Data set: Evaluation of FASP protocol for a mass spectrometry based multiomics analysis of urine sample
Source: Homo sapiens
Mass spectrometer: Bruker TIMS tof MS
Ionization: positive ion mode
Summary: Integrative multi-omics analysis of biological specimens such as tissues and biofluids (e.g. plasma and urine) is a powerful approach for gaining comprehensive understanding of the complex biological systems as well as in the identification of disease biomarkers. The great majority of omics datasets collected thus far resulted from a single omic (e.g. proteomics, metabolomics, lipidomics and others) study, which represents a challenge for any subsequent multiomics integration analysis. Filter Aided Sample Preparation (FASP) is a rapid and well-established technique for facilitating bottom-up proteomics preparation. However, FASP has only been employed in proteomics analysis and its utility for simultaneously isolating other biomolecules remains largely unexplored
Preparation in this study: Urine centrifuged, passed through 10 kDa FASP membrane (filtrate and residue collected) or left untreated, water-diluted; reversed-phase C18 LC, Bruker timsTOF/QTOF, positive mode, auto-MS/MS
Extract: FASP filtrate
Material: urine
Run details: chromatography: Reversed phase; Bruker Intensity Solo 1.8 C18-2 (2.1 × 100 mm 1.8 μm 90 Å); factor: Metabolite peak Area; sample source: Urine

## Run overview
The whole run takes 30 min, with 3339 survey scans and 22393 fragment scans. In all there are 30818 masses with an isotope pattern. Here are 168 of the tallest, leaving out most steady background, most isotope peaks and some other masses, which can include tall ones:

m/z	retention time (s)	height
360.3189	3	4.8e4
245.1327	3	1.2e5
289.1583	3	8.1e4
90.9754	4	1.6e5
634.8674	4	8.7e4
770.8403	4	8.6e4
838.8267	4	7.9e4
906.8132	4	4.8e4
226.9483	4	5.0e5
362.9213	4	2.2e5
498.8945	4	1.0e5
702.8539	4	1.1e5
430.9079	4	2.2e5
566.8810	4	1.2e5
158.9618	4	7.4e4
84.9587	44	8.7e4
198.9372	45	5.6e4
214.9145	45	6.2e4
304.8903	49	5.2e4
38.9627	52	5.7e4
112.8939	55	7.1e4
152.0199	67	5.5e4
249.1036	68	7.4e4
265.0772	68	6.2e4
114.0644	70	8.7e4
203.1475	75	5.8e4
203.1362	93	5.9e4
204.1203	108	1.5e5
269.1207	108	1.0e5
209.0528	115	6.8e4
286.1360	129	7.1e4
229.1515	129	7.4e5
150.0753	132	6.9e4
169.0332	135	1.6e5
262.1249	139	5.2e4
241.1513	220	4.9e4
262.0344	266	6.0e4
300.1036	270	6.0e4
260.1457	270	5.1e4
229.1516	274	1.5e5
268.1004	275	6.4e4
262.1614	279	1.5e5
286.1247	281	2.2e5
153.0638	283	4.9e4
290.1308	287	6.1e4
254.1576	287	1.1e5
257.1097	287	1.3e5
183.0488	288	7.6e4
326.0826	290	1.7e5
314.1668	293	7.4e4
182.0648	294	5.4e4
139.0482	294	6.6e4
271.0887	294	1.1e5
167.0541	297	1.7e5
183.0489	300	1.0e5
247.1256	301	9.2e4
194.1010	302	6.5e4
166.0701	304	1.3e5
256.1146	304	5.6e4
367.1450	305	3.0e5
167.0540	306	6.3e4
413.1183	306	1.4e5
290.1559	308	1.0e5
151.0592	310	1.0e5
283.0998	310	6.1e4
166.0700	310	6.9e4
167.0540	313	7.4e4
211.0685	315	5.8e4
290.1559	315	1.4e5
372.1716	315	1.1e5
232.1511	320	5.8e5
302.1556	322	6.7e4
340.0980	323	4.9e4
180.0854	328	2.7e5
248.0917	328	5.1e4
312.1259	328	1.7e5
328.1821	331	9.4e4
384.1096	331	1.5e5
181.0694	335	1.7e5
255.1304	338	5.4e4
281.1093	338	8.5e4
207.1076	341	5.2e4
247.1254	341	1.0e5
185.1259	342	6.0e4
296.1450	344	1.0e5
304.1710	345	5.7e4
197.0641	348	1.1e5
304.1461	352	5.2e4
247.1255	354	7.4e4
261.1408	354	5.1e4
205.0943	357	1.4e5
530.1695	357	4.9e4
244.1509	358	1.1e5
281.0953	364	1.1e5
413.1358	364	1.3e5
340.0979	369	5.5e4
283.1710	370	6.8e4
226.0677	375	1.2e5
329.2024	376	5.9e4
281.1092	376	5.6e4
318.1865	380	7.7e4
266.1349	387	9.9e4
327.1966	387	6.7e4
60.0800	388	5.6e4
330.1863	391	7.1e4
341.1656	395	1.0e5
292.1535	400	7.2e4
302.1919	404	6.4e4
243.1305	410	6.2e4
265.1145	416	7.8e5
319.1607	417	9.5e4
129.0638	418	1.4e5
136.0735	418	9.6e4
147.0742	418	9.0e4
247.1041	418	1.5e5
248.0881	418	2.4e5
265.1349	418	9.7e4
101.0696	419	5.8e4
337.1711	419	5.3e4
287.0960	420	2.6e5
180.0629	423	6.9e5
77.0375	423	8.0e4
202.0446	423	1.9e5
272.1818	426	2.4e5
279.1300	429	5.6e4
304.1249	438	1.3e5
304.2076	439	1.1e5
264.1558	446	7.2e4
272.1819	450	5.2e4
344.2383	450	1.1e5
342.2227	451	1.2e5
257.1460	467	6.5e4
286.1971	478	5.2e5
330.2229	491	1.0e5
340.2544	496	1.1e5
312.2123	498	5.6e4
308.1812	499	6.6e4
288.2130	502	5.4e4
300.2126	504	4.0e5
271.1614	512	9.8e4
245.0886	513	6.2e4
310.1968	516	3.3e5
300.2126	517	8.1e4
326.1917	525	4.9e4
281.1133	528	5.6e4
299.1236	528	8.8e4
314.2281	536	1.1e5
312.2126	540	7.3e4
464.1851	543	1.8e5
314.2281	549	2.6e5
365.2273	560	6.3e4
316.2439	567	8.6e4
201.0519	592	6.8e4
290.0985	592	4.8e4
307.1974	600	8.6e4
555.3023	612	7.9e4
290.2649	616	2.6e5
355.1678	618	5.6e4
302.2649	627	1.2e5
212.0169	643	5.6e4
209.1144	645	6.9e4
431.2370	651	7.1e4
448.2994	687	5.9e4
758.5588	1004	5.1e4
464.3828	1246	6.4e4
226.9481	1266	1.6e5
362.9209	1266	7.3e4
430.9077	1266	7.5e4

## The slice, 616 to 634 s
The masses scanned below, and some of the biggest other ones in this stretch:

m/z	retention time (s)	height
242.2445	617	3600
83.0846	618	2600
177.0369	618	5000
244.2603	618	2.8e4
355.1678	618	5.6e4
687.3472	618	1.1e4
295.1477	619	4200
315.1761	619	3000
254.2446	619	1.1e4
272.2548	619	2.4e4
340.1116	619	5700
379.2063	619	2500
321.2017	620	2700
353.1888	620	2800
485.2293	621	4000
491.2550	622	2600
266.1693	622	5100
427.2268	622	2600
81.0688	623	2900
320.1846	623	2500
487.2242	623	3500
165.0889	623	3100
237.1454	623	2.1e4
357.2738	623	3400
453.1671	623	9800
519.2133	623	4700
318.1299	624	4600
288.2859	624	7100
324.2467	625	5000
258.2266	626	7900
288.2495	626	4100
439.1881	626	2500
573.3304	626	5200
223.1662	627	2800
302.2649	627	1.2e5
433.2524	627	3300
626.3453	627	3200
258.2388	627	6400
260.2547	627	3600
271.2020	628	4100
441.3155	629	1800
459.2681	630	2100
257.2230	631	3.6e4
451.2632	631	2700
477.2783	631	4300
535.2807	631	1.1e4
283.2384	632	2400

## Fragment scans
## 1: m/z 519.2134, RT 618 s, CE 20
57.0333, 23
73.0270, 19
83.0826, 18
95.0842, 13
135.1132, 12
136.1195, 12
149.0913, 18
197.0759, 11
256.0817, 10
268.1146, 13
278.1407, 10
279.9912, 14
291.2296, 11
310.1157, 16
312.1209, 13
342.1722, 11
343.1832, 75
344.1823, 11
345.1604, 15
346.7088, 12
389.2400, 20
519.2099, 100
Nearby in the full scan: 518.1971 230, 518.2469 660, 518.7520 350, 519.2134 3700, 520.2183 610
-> Losses from the precursor: C6H8O6 to 343.1832. By mass alone: 73.0270 C3H5O2+, 57.0333 C3H5O+. No formula scored well. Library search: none.

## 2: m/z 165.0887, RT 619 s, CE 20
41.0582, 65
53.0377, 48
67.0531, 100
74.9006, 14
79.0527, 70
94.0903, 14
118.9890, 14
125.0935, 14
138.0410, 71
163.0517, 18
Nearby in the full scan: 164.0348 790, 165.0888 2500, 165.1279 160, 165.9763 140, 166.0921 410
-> Tentative composition C10H13O2+. A better scan would help confirm this. Estimated probability 0.82.
Fragment ions: m/z 79.0527 C6H7+ (C4H6O2 lost) | m/z 67.0531 C5H7+ (C5H6O2 lost) | m/z 53.0377 C4H5+

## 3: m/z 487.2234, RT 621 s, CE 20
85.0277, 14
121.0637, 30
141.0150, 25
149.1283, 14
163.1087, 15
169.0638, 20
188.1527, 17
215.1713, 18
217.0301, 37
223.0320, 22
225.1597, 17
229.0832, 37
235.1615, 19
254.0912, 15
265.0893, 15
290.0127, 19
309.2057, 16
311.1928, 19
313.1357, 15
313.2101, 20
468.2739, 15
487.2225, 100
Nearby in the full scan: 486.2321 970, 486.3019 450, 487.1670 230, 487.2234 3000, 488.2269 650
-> Tentative composition C25H36NaO8+. A better scan would help confirm this. Estimated probability 0.82.
Fragment ions: m/z 487.2225 precursor | m/z 313.2101 C19H30NaO2+ | m/z 313.1357 C17H22NaO4+ | m/z 217.0301 C6H10NaO7+ | m/z 169.0638 C12H9O+ | m/z 163.1087 C9H16NaO+ | m/z 141.0150 C4H6NaO4+ | m/z 121.0637 C8H9O+ | m/z 85.0277 C4H5O2+

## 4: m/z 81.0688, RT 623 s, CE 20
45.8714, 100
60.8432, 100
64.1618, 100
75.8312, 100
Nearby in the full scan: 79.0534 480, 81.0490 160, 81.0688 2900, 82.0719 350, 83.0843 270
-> Tentative composition C6H9+. A better scan would help confirm this. Some main peaks are unassigned, so the spectrum may be mixed.

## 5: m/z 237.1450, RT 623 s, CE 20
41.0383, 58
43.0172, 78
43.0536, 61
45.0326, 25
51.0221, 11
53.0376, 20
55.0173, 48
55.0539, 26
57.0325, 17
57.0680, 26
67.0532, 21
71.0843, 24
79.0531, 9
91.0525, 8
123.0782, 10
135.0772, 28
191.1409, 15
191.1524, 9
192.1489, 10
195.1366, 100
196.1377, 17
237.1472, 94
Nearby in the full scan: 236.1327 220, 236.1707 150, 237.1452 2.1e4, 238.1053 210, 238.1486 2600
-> Likely formula C14H20O3 ([M+H]+, ion C14H21O3+). Estimated probability 0.76.
Fragment ions: m/z 237.1472 precursor | m/z 195.1366 C12H19O2+ (C2H2O lost) | m/z 191.1409 C13H19O+ (CH2O2 lost) | m/z 123.0782 C8H11O+ | m/z 91.0525 C7H7+ | m/z 79.0531 C6H7+ | m/z 71.0843 C5H11+ | m/z 67.0532 C5H7+ | m/z 57.0680 C4H9+ | m/z 57.0325 C3H5O+ | m/z 55.0539 C4H7+ | m/z 55.0173 C3H3O+ | m/z 53.0376 C4H5+ | m/z 51.0221 C4H3+ | m/z 45.0326 C2H5O+ | m/z 43.0536 C3H7+ | m/z 43.0172 C2H3O+ | m/z 41.0383 C3H5+

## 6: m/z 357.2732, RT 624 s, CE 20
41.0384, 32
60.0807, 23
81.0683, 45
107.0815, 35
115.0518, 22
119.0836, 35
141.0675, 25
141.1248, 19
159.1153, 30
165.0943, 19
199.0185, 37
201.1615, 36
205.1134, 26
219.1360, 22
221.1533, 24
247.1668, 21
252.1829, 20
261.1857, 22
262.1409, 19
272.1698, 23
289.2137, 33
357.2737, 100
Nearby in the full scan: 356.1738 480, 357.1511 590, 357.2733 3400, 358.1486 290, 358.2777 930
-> Tentative composition C24H37O2+. A better scan would help confirm this. Estimated probability 0.79.
Fragment ions: m/z 357.2737 precursor | m/z 289.2137 C19H29O2+ (C5H8 lost) | m/z 261.1857 C17H25O2+ (C7H12 lost) | m/z 247.1668 C16H23O2+ | m/z 221.1533 C14H21O2+ | m/z 219.1360 C14H19O2+ | m/z 201.1615 C15H21+ | m/z 159.1153 C12H15+ | m/z 141.1248 C9H17O+ | m/z 141.0675 C11H9+ | m/z 119.0836 C9H11+ | m/z 115.0518 C9H7+ | m/z 81.0683 C6H9+ | m/z 41.0384 C3H5+

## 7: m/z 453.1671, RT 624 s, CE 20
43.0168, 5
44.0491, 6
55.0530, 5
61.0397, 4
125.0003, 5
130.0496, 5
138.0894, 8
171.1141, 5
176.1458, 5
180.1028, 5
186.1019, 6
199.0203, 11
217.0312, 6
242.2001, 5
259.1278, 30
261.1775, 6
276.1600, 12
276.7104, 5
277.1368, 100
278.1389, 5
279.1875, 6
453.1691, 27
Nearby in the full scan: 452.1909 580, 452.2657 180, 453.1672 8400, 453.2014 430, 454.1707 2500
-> Tentative composition C20H30NaO10+. A better scan would help confirm this. Estimated probability 0.80.
Fragment ions: m/z 453.1691 precursor | m/z 277.1368 C14H22NaO4+ | m/z 259.1278 C14H20NaO3+ | m/z 55.0530 C4H7+ | m/z 43.0168 C2H3O+

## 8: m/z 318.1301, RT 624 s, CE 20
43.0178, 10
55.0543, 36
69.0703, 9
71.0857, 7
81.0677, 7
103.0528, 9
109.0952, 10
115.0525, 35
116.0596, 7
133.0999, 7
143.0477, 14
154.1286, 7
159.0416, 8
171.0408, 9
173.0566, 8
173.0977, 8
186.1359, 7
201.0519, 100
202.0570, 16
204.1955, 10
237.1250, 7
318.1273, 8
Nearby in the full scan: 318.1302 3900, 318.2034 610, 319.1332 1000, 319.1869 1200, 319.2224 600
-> Tentative composition C17H20NO5+. Estimated probability 0.63.
Fragment ions: m/z 201.0519 C12H9O3+ | m/z 159.0416 C10H7O2+ | m/z 143.0477 C10H7O+ | m/z 133.0999 C10H13+ | m/z 115.0525 C9H7+ | m/z 103.0528 C8H7+ | m/z 81.0677 C6H9+ | m/z 71.0857 C5H11+ | m/z 69.0703 C5H9+ | m/z 55.0543 C4H7+ | m/z 43.0178 C2H3O+

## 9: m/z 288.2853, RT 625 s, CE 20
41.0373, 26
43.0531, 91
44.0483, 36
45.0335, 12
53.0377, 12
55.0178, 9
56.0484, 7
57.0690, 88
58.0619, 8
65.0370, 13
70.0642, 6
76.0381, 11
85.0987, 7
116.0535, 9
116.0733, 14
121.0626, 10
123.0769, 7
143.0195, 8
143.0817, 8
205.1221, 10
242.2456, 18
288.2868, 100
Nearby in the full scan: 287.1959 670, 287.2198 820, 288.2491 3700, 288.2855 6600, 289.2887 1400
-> Tentative composition C17H38NO2+. A better scan would help confirm this. Estimated probability 0.83.
Fragment ions: m/z 288.2868 precursor | m/z 242.2456 C15H32NO+ (C2H6O lost) | m/z 76.0381 C2H6NO2+ | m/z 70.0642 C4H8N+ | m/z 65.0370 C5H5+ | m/z 57.0690 C4H9+ | m/z 56.0484 C3H6N+ | m/z 55.0178 C3H3O+ | m/z 53.0377 C4H5+ | m/z 45.0335 C2H5O+ | m/z 44.0483 C2H6N+ | m/z 43.0531 C3H7+ | m/z 41.0373 C3H5+
Ranked candidates for C17H34O2 [M+NH4]+: FA 17:0, CCCCCCCCCCCCCCCCC(=O)O: 0.06 | Methyl hexadecanoate, CCCCCCCCCCCCCCCC(=O)OC: 0.05 | other: 0.89

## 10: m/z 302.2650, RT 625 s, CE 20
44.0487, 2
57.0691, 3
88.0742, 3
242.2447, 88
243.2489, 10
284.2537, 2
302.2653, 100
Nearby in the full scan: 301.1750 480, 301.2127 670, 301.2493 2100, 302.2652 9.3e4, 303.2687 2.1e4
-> Tentatively 3-[dodecyl(2-hydroxyethyl)amino]propanoic acid, CCCCCCCCCCCCN(CCO)CCC(=O)O or a related isomer (C17H35NO3, [M+H]+). Estimated probability 0.64.
Fragment ions: m/z 302.2653 precursor | m/z 242.2447 C15H32NO+ (C2H4O2 lost)

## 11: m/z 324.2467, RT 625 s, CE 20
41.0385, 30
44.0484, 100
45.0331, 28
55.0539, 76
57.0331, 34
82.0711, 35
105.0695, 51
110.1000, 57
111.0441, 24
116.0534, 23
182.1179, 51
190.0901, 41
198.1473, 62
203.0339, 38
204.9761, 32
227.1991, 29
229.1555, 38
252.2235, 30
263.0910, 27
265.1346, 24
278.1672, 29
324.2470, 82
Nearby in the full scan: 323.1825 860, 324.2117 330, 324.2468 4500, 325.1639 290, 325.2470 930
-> Tentatively 3-[dodecyl(2-hydroxyethyl)amino]propanoic acid, CCCCCCCCCCCCN(CCO)CCC(=O)O or a related isomer (C17H35NO3, [M+Na]+). This ion alone may not settle the call. Estimated probability 0.58.
Fragment ions: m/z 324.2470 precursor | m/z 227.1991 C14H27O2+ (C3H8NNaO lost) | m/z 111.0441 C6H7O2+ | m/z 105.0695 C8H9+ | m/z 57.0331 C3H5O+ | m/z 55.0539 C4H7+ | m/z 45.0331 C2H5O+ | m/z 44.0484 C2H6N+ | m/z 41.0385 C3H5+

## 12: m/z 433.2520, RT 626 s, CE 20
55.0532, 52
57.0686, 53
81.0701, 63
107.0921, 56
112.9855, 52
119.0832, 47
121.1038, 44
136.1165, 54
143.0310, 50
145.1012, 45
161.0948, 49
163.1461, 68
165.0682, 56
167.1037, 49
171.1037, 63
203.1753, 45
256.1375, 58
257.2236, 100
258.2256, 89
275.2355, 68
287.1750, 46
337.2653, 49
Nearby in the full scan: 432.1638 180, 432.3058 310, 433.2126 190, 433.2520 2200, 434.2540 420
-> Tentative composition C25H37O6+. A better scan would help confirm this. Estimated probability 0.80.
Fragment ions: m/z 287.1750 C22H23+ | m/z 275.2355 C19H31O+ | m/z 257.2236 C19H29+ | m/z 165.0682 C13H9+ | m/z 163.1461 C12H19+ | m/z 161.0948 C11H13O+ | m/z 145.1012 C11H13+ | m/z 119.0832 C9H11+ | m/z 112.9855 C4HO4+ | m/z 81.0701 C6H9+ | m/z 57.0686 C4H9+ | m/z 55.0532 C4H7+

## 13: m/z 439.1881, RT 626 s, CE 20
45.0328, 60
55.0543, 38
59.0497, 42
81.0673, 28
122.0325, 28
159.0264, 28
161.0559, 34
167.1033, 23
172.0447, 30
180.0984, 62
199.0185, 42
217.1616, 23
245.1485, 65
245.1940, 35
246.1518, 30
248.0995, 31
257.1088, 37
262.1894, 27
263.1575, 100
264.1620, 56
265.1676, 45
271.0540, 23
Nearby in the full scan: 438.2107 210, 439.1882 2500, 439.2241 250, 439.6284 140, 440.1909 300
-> Losses from the precursor: C6H8O6 to 263.1575. By mass alone: 59.0497 C3H7O+, 55.0543 C4H7+, 45.0328 C2H5O+. No formula scored well. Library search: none.

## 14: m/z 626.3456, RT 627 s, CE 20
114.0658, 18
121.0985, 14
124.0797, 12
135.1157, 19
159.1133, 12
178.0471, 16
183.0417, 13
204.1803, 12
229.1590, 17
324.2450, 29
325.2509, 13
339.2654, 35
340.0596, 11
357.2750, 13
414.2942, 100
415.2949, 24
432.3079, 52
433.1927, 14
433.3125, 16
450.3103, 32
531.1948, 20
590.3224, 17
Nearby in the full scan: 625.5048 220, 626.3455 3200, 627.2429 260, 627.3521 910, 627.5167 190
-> Tentative composition C32H52NO11+. Estimated probability 0.58.
Fragment ions: m/z 590.3224 C32H48NO9+ (2 H2O lost) | m/z 432.3079 C26H42NO4+ | m/z 357.2750 C24H37O2+ | m/z 339.2654 C24H35O+ | m/z 229.1590 C16H21O+ | m/z 183.0417 C12H7O2+ | m/z 178.0471 C9H8NO3+ | m/z 135.1157 C10H15+
Ranked candidates for C32H51NO11 [M+H]+: Glycochenodeoxycholic acid 3-glucuronide, CC(CCC(=O)NCC(=O)O)C1CCC2C3C(O)CC4CC(OC5OC(C(=O)O)C(O)C(O)C5O)CCC4(C)C3CCC12C: 0.20 | other: 0.80

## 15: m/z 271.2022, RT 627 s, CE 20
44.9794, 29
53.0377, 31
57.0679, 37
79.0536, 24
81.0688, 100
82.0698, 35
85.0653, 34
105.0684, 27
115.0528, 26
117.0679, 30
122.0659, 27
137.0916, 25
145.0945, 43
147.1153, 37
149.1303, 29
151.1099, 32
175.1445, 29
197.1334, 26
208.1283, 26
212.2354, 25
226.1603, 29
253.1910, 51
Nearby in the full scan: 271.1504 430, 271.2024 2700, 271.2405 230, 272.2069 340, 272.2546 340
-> Tentative composition C19H27O+. A better scan would help confirm this. Some main peaks are unassigned, so the spectrum may be mixed.

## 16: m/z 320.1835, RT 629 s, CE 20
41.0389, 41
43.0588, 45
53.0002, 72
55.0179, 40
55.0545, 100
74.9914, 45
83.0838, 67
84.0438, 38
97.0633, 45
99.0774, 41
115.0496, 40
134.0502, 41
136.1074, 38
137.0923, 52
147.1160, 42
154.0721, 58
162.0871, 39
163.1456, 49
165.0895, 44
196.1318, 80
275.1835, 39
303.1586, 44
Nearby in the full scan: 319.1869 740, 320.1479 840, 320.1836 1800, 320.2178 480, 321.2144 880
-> Tentative composition C18H26NO4+. Estimated probability 0.58.
Fragment ions: m/z 303.1586 C18H23O4+ (NH3 lost) | m/z 196.1318 C11H18NO2+ | m/z 165.0895 C10H13O2+ | m/z 163.1456 C12H19+ | m/z 147.1160 C11H15+ | m/z 97.0633 C6H9O+ | m/z 84.0438 C4H6NO+ | m/z 83.0838 C6H11+ | m/z 55.0545 C4H7+ | m/z 55.0179 C3H3O+ | m/z 53.0002 C3HO+ | m/z 41.0389 C3H5+

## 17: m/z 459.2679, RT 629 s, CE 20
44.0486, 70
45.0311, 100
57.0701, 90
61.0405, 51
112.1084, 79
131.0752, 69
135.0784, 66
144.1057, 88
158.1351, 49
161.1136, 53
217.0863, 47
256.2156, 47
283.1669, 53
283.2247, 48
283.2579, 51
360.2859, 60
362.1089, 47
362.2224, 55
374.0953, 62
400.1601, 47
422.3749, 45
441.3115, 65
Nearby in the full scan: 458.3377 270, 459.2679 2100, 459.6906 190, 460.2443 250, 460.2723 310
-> By mass alone: 57.0701 C4H9+, 44.0486 C2H6N+. No formula scored well. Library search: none.

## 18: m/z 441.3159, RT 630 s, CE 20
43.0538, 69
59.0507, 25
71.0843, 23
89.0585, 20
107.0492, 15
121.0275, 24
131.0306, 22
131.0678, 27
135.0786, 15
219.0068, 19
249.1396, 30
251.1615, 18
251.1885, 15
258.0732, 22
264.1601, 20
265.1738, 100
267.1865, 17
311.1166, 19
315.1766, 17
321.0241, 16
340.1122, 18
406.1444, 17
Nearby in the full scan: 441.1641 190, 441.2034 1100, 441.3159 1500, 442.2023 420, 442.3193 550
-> By mass alone: 89.0585 C4H9O2+, 71.0843 C5H11+, 59.0507 C3H7O+, 43.0538 C3H7+. Commonly read as 89.0585 (polyethylene glycol unit), though other structures fit. No formula scored well. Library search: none. The spectrum may be mixed.

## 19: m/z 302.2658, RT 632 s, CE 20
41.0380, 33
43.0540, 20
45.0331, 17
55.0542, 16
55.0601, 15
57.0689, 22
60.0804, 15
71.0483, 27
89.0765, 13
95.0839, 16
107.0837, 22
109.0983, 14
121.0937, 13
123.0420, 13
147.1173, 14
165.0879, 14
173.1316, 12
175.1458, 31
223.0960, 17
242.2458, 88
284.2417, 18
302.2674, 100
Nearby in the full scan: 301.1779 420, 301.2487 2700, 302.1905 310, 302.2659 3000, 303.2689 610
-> Tentatively 3-[dodecyl(2-hydroxyethyl)amino]propanoic acid, CCCCCCCCCCCCN(CCO)CCC(=O)O or a related isomer (C17H35NO3, [M+H]+). A better scan would help confirm this. Estimated probability 0.58.
Fragment ions: m/z 302.2674 precursor | m/z 242.2458 C15H32NO+ (C2H4O2 lost) | m/z 147.1173 C11H15+ | m/z 107.0837 C8H11+ | m/z 95.0839 C7H11+ | m/z 71.0483 C4H7O+ | m/z 60.0804 C3H10N+ | m/z 57.0689 C4H9+ | m/z 55.0542 C4H7+ | m/z 45.0331 C2H5O+ | m/z 43.0540 C3H7+ | m/z 41.0380 C3H5+

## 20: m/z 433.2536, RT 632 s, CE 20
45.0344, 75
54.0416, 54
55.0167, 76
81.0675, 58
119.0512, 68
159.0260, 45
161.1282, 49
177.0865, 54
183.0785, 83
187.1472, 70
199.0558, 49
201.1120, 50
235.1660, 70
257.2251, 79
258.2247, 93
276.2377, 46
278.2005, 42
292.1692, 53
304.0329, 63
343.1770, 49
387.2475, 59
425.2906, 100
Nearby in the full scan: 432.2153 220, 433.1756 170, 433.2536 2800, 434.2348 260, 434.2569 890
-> Composition C25H37O6+; not identified further. A better scan would help confirm this.

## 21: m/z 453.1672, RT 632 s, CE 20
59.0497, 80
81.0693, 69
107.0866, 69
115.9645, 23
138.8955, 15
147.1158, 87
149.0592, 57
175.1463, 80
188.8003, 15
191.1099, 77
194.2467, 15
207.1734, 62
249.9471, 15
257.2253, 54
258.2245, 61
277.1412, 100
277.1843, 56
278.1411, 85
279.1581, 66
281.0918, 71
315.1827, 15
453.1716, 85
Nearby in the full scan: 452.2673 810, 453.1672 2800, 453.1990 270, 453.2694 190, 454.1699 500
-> Tentative composition C20H30NaO10+. A better scan would help confirm this. Estimated probability 0.80.
Fragment ions: m/z 453.1716 precursor | m/z 207.1734 C14H23O+ | m/z 149.0592 C9H9O2+ | m/z 147.1158 C11H15+ | m/z 107.0866 C8H11+ | m/z 81.0693 C6H9+ | m/z 59.0497 C3H7O+

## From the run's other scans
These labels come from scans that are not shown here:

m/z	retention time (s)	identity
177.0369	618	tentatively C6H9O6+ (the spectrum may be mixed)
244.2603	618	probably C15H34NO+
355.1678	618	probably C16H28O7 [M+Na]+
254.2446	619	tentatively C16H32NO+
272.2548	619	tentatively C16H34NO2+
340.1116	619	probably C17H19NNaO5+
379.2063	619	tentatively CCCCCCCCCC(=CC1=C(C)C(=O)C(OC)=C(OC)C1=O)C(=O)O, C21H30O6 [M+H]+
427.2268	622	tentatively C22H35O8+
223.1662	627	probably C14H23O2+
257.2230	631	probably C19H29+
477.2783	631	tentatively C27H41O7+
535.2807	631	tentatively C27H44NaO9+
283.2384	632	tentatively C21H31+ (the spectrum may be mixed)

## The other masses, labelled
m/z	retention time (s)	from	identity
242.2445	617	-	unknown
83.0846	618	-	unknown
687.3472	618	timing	probably [2M+Na]+ of the molecule that gives 355.1678 (C16H28O7)
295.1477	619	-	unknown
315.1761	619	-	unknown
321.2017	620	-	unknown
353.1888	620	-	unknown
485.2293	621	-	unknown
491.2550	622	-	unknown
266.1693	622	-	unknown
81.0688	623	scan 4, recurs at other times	tentatively C6H9+ (the spectrum may be mixed) (perhaps background, or a peak's tail)
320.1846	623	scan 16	tentatively C18H26NO4+
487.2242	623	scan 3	tentatively C25H36NaO8+
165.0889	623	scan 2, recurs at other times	tentatively C10H13O2+ (perhaps background, or a peak's tail)
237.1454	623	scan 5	probably C14H20O3 [M+H]+
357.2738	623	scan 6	tentatively C24H37O2+
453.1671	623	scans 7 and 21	tentatively C20H30NaO10+
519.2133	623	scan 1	unknown
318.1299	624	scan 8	tentatively C17H20NO5+
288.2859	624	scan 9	tentatively C17H38NO2+
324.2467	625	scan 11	tentatively 3-[dodecyl(2-hydroxyethyl)amino]propanoic acid or an isomer, C17H35NO3 [M+Na]+, usually a lab contaminant
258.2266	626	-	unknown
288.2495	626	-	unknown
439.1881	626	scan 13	unknown
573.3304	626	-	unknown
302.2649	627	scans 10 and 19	tentatively 3-[dodecyl(2-hydroxyethyl)amino]propanoic acid or an isomer, C17H35NO3 [M+H]+, usually a lab contaminant
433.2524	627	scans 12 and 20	tentatively C25H37O6+
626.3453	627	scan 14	tentatively C32H52NO11+
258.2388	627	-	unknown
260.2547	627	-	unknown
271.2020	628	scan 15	tentatively C19H27O+ (the spectrum may be mixed)
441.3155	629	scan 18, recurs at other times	unknown (perhaps background, or a peak's tail)
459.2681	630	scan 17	unknown
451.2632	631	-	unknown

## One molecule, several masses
- At 618 s, 2 masses probably come from one molecule, C16H28O7: 355.1678 [M+Na]+ and 687.3472 [2M+Na]+.